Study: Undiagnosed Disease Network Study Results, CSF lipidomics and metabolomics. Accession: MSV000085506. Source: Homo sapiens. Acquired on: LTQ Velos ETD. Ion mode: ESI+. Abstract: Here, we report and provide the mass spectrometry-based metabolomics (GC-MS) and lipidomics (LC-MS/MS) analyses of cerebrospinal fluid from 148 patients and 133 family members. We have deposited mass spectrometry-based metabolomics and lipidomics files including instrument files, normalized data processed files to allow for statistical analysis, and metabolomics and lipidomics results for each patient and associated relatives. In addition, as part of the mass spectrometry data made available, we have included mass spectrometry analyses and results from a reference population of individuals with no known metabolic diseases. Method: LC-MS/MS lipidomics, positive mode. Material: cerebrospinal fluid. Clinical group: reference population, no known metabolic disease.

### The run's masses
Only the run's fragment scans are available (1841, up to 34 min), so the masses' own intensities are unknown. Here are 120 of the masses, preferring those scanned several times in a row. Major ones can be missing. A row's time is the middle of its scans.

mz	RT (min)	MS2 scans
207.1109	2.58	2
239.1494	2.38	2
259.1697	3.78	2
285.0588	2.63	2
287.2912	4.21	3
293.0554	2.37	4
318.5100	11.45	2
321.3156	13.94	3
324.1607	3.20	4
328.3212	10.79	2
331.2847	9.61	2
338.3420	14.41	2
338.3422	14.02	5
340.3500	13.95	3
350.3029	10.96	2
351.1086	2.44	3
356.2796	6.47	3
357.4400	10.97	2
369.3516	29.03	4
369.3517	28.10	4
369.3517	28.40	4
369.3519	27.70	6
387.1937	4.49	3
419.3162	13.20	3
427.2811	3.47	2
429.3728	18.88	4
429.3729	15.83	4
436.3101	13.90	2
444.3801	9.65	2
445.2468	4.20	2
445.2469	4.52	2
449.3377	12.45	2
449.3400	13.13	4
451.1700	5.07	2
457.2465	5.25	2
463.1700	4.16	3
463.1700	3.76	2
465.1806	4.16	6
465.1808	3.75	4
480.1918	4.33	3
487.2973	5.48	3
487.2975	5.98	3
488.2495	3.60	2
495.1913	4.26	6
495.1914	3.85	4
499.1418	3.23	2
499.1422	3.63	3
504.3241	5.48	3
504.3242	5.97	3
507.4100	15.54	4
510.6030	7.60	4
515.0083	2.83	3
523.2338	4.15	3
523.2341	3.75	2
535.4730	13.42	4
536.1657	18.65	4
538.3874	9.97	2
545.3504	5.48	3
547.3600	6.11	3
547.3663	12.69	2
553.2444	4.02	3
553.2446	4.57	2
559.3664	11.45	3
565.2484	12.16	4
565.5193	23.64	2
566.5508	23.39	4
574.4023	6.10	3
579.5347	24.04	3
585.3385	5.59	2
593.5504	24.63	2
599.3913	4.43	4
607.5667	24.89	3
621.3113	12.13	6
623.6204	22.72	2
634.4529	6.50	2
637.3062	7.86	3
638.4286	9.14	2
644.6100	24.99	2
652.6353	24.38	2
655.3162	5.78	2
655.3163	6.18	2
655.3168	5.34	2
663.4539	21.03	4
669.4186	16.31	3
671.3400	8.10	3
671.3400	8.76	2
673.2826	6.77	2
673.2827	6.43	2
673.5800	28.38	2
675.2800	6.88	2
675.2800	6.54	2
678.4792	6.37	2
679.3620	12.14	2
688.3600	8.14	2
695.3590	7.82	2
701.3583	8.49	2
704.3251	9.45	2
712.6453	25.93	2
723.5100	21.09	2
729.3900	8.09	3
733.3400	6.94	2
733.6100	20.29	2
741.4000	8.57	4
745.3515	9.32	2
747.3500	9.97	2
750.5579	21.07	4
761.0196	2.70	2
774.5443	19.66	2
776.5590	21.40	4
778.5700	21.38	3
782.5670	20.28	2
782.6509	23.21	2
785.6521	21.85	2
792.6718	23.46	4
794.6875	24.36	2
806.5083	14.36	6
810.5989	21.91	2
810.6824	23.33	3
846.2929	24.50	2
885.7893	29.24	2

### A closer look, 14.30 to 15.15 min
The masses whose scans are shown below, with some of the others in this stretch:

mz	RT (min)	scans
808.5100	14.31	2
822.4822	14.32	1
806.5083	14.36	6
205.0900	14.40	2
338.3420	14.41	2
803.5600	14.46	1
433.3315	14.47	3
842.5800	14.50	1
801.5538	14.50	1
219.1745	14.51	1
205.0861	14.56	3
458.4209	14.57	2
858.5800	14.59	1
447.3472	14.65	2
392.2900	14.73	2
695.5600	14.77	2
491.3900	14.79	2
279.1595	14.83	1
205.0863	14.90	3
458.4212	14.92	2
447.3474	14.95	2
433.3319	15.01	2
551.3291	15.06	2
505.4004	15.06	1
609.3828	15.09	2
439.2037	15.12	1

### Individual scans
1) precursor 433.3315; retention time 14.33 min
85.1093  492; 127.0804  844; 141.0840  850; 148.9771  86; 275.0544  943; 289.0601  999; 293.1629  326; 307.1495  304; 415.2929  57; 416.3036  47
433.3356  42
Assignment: Ion formula probably C27H45O4+. This scan alone may not settle the call. Much of the strong signal is not assigned to this ion.

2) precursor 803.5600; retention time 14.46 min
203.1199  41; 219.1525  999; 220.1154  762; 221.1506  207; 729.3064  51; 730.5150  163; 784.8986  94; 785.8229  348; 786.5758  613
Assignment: Ion formula probably C48H73N4O6+. The selected precursor is its M+2 isotope peak.

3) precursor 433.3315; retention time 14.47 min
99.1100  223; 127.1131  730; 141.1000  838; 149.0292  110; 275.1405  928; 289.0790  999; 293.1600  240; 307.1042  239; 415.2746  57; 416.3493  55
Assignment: Ion formula probably C27H45O4+. This scan alone may not settle the call. Much of the strong signal is not assigned to this ion.

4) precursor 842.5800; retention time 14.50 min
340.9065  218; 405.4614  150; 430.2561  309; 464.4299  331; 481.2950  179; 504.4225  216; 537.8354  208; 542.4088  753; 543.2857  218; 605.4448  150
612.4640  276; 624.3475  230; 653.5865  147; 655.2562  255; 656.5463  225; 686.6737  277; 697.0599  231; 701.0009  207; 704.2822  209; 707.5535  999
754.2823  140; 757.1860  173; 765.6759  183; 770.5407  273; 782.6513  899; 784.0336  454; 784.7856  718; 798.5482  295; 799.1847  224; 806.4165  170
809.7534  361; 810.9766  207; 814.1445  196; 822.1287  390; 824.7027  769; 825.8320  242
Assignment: Ion formula probably C50H76N5O6+. Another ion of the same compound would help confirm this.

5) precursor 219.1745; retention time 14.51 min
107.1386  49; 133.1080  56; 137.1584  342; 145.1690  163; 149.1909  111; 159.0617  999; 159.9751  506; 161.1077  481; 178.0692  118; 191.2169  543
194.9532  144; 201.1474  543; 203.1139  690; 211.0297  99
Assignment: Ion formula probably C15H23O+. This scan alone may not settle the call. Much of the strong signal is not assigned to this ion.

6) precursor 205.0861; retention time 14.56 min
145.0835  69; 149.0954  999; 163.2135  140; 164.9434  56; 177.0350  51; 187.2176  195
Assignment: Ion formula probably C12H13O3+. (p = 0.57).
Chance of each structure for C12H12O3 [M+H]+:
  4-ethyl-7-methoxycoumarin, CCc1cc(=O)oc2cc(OC)ccc12: 33%
  none of these: 67%

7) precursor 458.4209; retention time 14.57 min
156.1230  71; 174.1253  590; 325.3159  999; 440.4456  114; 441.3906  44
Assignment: Composition C27H56NO4+; not identified further. This scan alone may not settle the call.

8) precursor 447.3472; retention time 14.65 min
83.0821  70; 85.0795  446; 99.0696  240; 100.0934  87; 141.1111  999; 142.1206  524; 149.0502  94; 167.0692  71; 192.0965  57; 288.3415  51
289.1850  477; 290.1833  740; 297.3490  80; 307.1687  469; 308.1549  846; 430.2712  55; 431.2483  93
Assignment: Ion formula probably C28H47O4+. This scan alone may not settle the call. Much of the strong signal is not assigned to this ion.

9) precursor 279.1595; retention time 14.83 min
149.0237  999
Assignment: C16H23O4+; most likely C16H22O4 as [M+H]+. No structure assigned. (p = 0.86). Class: Benzene and substituted derivatives.
Chance of each structure for C16H22O4 [M+H]+:
  Dibutyl phthalate, CCCCOC(=O)c1ccccc1C(=O)OCCCC: 35%
  Diisobutyl phthalate, CC(C)COC(=O)c1ccccc1C(=O)OCC(C)C: 6%
  Octyl hydrogen phthalate, CCCCCCCCOC(=O)c1ccccc1C(=O)O: 6%
  none of these: 53%

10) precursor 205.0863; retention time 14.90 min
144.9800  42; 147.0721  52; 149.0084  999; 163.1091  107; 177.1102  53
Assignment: Ion formula probably C12H13O3+. This scan alone may not settle the call. Much of the strong signal is not assigned to this ion.

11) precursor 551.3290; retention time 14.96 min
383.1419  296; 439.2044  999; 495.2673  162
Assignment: Neutral losses: C4H8 to 495.2673. Peaks explained: 495.2673 C30H40O4P+, 439.2044 C26H32O4P+, 383.1419 C22H24O4P+. [M+H]+ of C34H47O4P; best candidate, uncertain: bis(2,4-ditert-butylphenyl) phenyl phosphate, CC(C)(C)c1ccc(OP(=O)(Oc2ccccc2)Oc2ccc(C(C)(C)C)cc2C(C)(C)C)c(C(C)(C)C)c1. (p = 0.55). Class: Organic phosphoric acids and derivatives.
Chance of each structure for C34H47O4P [M+H]+:
  bis(2,4-ditert-butylphenyl) phenyl phosphate, CC(C)(C)c1ccc(OP(=O)(Oc2ccccc2)Oc2ccc(C(C)(C)C)cc2C(C)(C)C)c(C(C)(C)C)c1: 55%
  none of these: 45%

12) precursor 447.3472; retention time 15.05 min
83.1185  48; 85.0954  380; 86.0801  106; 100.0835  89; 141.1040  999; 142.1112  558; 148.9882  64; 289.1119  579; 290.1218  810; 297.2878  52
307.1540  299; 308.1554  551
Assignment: Ion formula probably C28H47O4+. This scan alone may not settle the call. Much of the strong signal is not assigned to this ion.

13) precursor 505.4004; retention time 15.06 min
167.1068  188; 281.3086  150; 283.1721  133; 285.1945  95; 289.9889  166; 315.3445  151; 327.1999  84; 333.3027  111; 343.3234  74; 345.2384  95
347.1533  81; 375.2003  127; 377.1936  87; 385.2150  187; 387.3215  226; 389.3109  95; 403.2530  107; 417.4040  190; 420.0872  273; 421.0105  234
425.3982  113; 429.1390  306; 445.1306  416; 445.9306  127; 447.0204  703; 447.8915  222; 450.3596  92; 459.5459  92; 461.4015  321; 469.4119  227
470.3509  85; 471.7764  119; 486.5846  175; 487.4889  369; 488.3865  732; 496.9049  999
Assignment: Ion formula probably C30H53N2O4+. This scan alone may not settle the call. Much of the strong signal is not assigned to this ion.

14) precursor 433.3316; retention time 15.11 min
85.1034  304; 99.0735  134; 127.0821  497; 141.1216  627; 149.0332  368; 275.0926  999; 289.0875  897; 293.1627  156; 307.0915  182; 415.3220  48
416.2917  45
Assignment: Ion formula probably C27H45O4+. This scan alone may not settle the call. Much of the strong signal is not assigned to this ion.

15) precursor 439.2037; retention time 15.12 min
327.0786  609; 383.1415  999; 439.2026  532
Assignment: Neutral losses: C4H8 to 383.1415. Fragments: 383.1415 C22H24O4P+, 327.0786 C18H16O4P+. C26H32O4P+; most likely C26H31O4P as [M+H]+. No structure assigned. (p = 0.77)

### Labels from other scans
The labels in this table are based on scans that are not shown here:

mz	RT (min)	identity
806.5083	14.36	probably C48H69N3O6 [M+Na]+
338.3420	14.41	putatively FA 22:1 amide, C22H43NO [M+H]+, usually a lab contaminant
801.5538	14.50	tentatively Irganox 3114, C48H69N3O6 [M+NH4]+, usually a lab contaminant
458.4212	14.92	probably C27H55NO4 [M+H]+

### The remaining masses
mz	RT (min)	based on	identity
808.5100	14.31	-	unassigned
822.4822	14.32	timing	probably [M+K]+ of the molecule that gives 806.5083 (C48H69N3O6)
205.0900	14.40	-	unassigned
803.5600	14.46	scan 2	perhaps an isotope peak of C48H73N4O6+
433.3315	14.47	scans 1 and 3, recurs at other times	tentatively C27H45O4+ (the spectrum may be mixed) (perhaps background, or a peak's tail)
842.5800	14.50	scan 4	tentatively C50H76N5O6+
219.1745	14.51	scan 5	tentatively C15H23O+ (the spectrum may be mixed)
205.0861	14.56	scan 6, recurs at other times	tentatively C12H13O3+ (perhaps background, or a peak's tail)
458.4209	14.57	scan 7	probably C27H56NO4+
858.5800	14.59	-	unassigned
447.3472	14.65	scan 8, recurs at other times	tentatively C28H47O4+ (the spectrum may be mixed) (perhaps background, or a peak's tail)
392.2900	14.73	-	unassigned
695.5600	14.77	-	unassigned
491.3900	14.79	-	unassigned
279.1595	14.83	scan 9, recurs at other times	probably C16H22O4 [M+H]+ (perhaps background, or a peak's tail)
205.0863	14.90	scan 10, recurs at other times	tentatively C12H13O3+ (the spectrum may be mixed) (perhaps background, or a peak's tail)
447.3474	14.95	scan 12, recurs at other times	tentatively C28H47O4+ (the spectrum may be mixed) (perhaps background, or a peak's tail)
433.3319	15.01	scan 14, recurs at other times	tentatively C27H45O4+ (the spectrum may be mixed) (perhaps background, or a peak's tail)
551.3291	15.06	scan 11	tentatively bis(2,4-ditert-butylphenyl) phenyl phosphate, C34H47O4P [M+H]+, usually a lab contaminant
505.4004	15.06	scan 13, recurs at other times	tentatively C30H53N2O4+ (the spectrum may be mixed) (perhaps background, or a peak's tail)
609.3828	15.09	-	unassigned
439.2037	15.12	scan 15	probably C26H31O4P [M+H]+

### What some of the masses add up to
- At 14.36 min, 2 masses probably come from one molecule, C48H69N3O6: 806.5083 [M+Na]+ and 822.4822 [M+K]+.